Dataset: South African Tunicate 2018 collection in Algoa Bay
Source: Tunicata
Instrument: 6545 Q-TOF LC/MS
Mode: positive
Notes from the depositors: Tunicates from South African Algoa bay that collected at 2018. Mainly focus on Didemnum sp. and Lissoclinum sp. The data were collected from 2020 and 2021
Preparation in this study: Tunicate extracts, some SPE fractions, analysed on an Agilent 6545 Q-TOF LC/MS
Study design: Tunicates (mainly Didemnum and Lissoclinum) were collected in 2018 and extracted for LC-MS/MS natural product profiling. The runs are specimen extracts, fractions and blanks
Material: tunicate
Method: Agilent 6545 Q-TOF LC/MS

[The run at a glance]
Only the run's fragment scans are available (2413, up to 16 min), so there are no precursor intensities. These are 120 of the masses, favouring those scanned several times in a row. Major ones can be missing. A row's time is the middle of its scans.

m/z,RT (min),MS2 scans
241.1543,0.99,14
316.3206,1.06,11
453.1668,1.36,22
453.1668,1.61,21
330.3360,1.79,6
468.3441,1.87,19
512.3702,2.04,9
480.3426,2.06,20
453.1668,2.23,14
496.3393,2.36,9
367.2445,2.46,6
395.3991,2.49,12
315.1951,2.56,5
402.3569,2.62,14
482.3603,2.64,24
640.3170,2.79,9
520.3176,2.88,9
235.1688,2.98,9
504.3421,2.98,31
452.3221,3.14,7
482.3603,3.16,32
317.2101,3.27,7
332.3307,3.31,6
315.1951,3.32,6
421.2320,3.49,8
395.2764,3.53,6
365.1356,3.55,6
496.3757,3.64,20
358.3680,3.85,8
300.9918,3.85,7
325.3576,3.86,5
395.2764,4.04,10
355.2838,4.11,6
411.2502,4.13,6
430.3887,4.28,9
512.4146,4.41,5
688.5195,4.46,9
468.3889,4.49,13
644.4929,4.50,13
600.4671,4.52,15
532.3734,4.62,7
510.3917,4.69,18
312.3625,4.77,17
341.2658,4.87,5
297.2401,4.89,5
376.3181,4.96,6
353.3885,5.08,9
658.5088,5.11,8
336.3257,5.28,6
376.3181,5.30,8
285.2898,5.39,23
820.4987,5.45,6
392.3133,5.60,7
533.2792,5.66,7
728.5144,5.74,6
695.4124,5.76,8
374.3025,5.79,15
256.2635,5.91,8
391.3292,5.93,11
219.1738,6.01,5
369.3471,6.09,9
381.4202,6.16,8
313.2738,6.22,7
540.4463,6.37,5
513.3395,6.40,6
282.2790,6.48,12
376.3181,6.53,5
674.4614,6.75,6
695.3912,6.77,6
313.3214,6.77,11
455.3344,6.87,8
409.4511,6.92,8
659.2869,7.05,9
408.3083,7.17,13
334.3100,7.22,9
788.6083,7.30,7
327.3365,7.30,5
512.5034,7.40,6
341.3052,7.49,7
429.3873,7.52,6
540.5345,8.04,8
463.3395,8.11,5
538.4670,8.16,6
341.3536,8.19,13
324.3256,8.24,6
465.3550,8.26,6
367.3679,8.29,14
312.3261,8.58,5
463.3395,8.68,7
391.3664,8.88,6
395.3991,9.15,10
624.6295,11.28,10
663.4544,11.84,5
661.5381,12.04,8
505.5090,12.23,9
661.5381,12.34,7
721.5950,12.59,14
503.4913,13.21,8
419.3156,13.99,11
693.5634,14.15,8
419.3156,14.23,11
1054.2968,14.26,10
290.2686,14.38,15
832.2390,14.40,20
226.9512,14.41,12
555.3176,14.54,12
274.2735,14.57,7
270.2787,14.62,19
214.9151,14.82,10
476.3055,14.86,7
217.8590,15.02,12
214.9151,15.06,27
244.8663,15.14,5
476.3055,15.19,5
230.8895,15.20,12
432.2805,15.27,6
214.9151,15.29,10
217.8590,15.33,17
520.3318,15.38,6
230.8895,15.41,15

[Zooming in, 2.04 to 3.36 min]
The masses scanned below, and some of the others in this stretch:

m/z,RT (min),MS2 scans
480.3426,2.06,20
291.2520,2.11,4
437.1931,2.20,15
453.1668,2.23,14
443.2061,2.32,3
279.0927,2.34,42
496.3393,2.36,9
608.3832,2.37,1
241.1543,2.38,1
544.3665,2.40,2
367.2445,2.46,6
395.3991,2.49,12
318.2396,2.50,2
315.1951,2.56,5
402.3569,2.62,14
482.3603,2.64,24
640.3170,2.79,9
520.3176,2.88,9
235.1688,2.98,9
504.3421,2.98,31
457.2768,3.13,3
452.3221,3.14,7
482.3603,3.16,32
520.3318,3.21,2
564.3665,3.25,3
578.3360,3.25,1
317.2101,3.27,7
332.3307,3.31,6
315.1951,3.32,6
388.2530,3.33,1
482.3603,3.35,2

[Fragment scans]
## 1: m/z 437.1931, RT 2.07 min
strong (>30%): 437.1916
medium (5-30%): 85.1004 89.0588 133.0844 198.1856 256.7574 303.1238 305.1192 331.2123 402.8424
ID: The ion is C24H30NaO6+. A better scan would help confirm this.

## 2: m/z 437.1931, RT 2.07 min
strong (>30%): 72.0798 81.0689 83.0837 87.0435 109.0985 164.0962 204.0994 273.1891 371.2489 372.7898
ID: Small ions: 87.0435 C4H7O2+, 81.0689 C6H9+, 72.0798 C4H10N+.

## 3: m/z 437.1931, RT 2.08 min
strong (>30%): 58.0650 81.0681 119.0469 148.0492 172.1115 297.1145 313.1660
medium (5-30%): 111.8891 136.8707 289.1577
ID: C24H30NaO6+; most likely C24H30O6 as [M+Na]+. No structure assigned. A better scan would help confirm this. Confidence 0.72.
Peaks: 313.1660: C16H25O6+ (loss of C8H5Na); 289.1577: C21H21O+; 119.0469: C6H8NaO+
Candidates for C24H30O6 [M+Na]+, with the chance of each: Eplerenone, COC(=O)C1CC2=CC(=O)CCC2(C)C23OC2CC2(C)C(CCC24CCC(=O)O4)C13: 31%; something else: 69%

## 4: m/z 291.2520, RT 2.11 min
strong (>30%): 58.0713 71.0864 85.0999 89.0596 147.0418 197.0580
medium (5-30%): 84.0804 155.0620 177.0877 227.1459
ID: Small ions: 89.0596 C4H9O2+, 84.0804 C5H10N+. Commonly read as 89.0596 (polyethylene glycol unit), 84.0804 (lysine or pipecolate immonium), though other structures fit.

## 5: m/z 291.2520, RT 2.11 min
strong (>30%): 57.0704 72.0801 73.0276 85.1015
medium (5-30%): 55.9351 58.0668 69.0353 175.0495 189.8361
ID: C16H35O4+; most likely C16H34O4 as [M+H]+. No structure assigned. A better scan would help confirm this. Confidence 0.83.
Peaks: 85.1015: C6H13+; 73.0276: C3H5O2+; 57.0704: C4H9+
Candidates for C16H34O4 [M+H]+, with the chance of each: 2-[2-(2-decoxyethoxy)ethoxy]ethanol, CCCCCCCCCCOCCOCCOCCO: 35%; something else: 65%

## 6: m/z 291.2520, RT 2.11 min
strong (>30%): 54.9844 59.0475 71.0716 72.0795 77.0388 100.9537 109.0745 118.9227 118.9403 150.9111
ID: Tentative composition C16H35O4+. A better scan would help confirm this. Some main peaks are unassigned, so the spectrum may be mixed.

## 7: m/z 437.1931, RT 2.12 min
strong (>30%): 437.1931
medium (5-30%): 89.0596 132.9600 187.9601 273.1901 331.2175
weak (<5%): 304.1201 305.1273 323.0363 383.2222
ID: Tentative composition C24H30NaO6+. A better scan would help confirm this.

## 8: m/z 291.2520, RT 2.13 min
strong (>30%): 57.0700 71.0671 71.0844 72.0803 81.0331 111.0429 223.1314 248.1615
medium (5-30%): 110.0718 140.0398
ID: Tentative composition C16H35O4+. A better scan would help confirm this.

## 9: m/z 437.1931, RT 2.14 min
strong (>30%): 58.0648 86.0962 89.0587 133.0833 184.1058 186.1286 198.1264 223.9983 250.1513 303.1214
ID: Small ions: 89.0587 C4H9O2+, 86.0962 C5H12N+, 58.0648 C3H8N+. Commonly read as 89.0587 (polyethylene glycol unit), 86.0962 (leucine or isoleucine immonium), though other structures fit.

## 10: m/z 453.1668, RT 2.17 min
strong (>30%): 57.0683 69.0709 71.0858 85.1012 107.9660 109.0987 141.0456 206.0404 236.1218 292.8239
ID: Small ions: 85.1012 C6H13+, 71.0858 C5H11+.

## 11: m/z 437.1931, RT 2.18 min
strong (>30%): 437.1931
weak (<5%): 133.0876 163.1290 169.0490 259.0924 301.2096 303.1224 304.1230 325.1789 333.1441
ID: Tentative composition C24H30NaO6+. Confidence 0.73.
Peaks: 437.1931: C24H30NaO6+ precursor; 333.1441: C20H22NaO3+ (loss of C4H8O3); 303.1224: C17H19O5+ (loss of C7H11NaO); 259.0924: C13H16NaO4+ (loss of C11H14O2); 169.0490: C8H9O4+
Candidates for C24H30O6 [M+Na]+, with the chance of each: Dimethyldibenzylidene sorbitol, Cc1ccc(C2OC3COC(c4ccc(C)c(C)c4)OC3C(C(O)CO)O2)cc1C: 28%; CCc1ccc(C2OC3COC(c4ccc(CC)cc4)OC3C(C(O)CO)O2)cc1: 8%; something else: 64%

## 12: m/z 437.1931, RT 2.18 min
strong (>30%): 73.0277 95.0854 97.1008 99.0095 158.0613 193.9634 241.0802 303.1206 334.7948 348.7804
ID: Tentative composition C24H30NaO6+. Some main peaks are unassigned, so the spectrum may be mixed.

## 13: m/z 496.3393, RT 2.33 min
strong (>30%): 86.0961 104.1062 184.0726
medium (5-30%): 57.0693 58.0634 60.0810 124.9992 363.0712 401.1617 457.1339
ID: lysophosphatidylcholine; LPC 16:0; C24H50NO7P; [M+H]+.
Peaks: 184.0726: C5H15NO4P+; 124.9992: C2H6O4P+; 104.1062: C5H14NO+; 86.0961: C5H12N+; 60.0810: C3H10N+; 57.0693: C4H9+

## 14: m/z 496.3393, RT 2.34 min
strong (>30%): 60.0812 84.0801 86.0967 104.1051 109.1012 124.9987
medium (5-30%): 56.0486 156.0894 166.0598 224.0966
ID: The ion is C24H51NO7P+. Confidence 0.99. Likely class: Glycerophospholipids.
Peaks: 124.9987: C2H6O4P+; 109.1012: C8H13+; 86.0967: C5H12N+; 84.0801: C5H10N+; 60.0812: C3H10N+; 56.0486: C3H6N+

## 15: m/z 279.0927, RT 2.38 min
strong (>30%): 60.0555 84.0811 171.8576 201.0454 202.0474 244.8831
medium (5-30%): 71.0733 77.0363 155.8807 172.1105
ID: Losses from the precursor: C6H6 to 201.0454. Small ions: 84.0811 C5H10N+. Commonly read as 84.0811 (lysine or pipecolate immonium), though other structures fit.

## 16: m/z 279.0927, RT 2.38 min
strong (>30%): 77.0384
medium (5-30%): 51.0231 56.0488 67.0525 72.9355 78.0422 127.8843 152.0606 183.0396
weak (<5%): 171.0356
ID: The ion is C18H16OP+. A better scan would help confirm this.

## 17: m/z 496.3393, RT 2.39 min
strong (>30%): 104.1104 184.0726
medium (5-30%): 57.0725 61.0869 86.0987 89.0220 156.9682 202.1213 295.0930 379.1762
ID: The ion is C24H51NO7P+. A better scan would help confirm this. Some main peaks are unassigned, so the spectrum may be mixed.

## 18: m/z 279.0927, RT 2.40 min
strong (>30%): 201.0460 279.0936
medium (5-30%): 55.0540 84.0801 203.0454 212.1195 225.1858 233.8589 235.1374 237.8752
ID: Losses from the precursor: C6H6 to 201.0460. Small ions: 84.0801 C5H10N+, 55.0540 C4H7+. Commonly read as 84.0801 (lysine or pipecolate immonium), though other structures fit. Ranked ion formulas (unconfirmed): C10H20N2O3PS+ 0.12.

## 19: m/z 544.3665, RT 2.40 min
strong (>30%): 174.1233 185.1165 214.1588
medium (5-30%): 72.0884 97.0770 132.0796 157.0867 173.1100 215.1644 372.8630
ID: Small ions: 174.1233 C7H16N3O2+, 157.0867 C8H13O3+.

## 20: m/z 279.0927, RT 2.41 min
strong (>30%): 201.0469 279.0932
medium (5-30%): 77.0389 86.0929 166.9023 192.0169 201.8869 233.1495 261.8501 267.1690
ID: Likely Triphenylphosphine oxide, O=P(c1ccccc1)(c1ccccc1)c1ccccc1 (C18H15OP, [M+H]+).

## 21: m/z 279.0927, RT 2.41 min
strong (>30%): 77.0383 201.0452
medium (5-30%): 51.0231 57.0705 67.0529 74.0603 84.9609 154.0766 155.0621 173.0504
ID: The ion is C18H16OP+.

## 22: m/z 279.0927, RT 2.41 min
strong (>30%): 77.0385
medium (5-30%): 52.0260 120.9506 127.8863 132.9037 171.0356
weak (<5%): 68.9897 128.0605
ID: The ion is C18H16OP+. A better scan would help confirm this.

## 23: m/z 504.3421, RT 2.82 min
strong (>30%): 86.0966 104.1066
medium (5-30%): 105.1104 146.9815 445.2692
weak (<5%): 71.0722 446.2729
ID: The ion is C24H52NNaO6P+. Confidence 1.00. Likely class: Glycerophospholipids.
Peaks: 445.2692: C21H43NaO6P+ (loss of C3H9N); 146.9815: C2H5NaO4P+; 104.1066: C5H14NO+; 86.0966: C5H12N+

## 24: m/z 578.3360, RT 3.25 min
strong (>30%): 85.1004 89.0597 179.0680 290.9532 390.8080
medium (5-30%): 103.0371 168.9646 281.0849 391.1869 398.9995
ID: Small ions: 89.0597 C4H9O2+, 85.1004 C6H13+. Commonly read as 89.0597 (polyethylene glycol unit), though other structures fit.

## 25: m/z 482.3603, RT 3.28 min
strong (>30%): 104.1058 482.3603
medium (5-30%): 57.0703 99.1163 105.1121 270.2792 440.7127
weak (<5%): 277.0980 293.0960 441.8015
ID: The ion is C24H53NO6P+. A better scan would help confirm this.

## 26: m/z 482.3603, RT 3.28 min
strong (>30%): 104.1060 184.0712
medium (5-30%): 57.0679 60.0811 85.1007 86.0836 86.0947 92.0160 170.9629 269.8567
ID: The ion is C24H53NO6P+. A better scan would help confirm this.

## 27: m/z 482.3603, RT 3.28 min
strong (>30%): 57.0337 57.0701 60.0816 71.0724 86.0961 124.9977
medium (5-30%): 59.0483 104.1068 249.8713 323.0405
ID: C24H53NO6P+; most likely C24H52NO6P as [M+H]+. No structure assigned. Confidence 0.74. Likely class: Glycerophospholipids.
Peaks: 104.1068: C5H14NO+; 86.0961: C5H12N+; 60.0816: C3H10N+; 59.0483: C3H7O+; 57.0701: C4H9+; 57.0337: C3H5O+

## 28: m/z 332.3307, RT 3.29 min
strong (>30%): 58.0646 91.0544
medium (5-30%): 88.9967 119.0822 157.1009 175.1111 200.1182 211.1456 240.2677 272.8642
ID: The ion is C23H42N+. Confidence 1.00. Likely class: Benzene and substituted derivatives.
Peaks: 240.2677: C16H34N+ (loss of C7H8); 91.0544: C7H7+; 58.0646: C3H8N+

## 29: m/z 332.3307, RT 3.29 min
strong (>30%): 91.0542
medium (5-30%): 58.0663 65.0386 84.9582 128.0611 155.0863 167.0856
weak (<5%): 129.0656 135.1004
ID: Tentatively Benzyl-dimethyl-tetradecylammonium, CCCCCCCCCCCCCC[N+](C)(C)Cc1ccccc1 or a related isomer (C23H42N, [M]+). Confidence 0.53. Likely class: Benzene and substituted derivatives.
Peaks: 91.0542: C7H7+; 65.0386: C5H5+

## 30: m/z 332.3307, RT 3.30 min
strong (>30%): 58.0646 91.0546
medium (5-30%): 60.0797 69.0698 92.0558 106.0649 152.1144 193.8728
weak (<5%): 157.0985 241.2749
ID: Tentatively Benzyl-dimethyl-tetradecylammonium, CCCCCCCCCCCCCC[N+](C)(C)Cc1ccccc1 or a related isomer (C23H42N, [M]+). Confidence 0.53. Likely class: Benzene and substituted derivatives.
Peaks: 106.0649: C7H8N+; 91.0546: C7H7+; 69.0698: C5H9+; 58.0646: C3H8N+

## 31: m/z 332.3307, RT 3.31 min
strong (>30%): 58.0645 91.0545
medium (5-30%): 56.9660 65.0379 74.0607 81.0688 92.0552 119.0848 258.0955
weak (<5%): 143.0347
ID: Tentatively Benzyl-dimethyl-tetradecylammonium, CCCCCCCCCCCCCC[N+](C)(C)Cc1ccccc1 or a related isomer (C23H42N, [M]+). Confidence 0.54. Likely class: Benzene and substituted derivatives.
Peaks: 119.0848: C9H11+; 91.0545: C7H7+; 65.0379: C5H5+; 58.0645: C3H8N+

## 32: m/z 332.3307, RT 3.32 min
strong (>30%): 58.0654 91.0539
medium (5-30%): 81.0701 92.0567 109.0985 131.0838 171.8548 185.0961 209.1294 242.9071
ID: Tentatively Benzyl-dimethyl-tetradecylammonium, CCCCCCCCCCCCCC[N+](C)(C)Cc1ccccc1 or a related isomer (C23H42N, [M]+). Confidence 0.56. Likely class: Benzene and substituted derivatives. A better scan would help confirm this.
Peaks: 91.0539: C7H7+; 81.0701: C6H9+; 58.0654: C3H8N+

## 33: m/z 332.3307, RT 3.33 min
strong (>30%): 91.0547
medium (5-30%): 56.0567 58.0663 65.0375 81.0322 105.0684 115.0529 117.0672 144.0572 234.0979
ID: The ion is C23H42N+.

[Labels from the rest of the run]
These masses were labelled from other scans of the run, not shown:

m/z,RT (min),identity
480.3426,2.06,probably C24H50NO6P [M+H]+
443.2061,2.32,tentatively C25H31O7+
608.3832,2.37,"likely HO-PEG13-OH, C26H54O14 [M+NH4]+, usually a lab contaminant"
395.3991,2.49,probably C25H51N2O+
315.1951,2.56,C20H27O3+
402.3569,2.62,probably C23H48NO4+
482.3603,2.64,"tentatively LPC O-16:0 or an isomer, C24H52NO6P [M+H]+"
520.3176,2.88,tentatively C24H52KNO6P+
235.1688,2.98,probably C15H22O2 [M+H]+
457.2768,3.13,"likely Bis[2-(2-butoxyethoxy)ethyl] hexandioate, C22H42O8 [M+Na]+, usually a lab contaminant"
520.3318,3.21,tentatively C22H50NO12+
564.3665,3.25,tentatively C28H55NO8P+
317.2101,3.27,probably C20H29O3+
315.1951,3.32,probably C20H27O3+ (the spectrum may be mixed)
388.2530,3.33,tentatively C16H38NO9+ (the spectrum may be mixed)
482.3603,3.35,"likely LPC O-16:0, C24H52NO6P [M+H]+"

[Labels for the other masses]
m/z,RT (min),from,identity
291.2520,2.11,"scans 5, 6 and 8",probably C16H34O4 [M+H]+
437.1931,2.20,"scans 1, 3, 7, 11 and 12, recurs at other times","probably C24H30O6 [M+Na]+ (perhaps background, or a peak's tail)"
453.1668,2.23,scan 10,unknown
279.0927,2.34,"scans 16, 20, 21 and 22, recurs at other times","likely Triphenylphosphine oxide, C18H15OP [M+H]+, usually a lab contaminant (perhaps background, or a peak's tail)"
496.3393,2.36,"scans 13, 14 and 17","LPC 16:0, C24H50NO7P [M+H]+"
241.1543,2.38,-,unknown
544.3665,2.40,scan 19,unknown
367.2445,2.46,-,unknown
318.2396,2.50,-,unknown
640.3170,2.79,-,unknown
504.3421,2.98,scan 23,C24H52NNaO6P+
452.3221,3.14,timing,"probably [M+NH4]+ of the molecule that gives 457.2768 (likely Bis[2-(2-butoxyethoxy)ethyl] hexandioate), usually a lab contaminant"
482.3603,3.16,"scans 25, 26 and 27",probably C24H52NO6P [M+H]+
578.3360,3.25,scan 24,unknown
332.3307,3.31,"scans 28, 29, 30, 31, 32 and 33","tentatively Benzyl-dimethyl-tetradecylammonium or an isomer, C23H42N [M]+, usually a lab contaminant"

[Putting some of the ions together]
- At 3.13 min, 2 masses probably come from one molecule, likely Bis[2-(2-butoxyethoxy)ethyl] hexandioate (C22H42O8), usually a lab contaminant: 457.2768 [M+Na]+ and 452.3221 [M+NH4]+.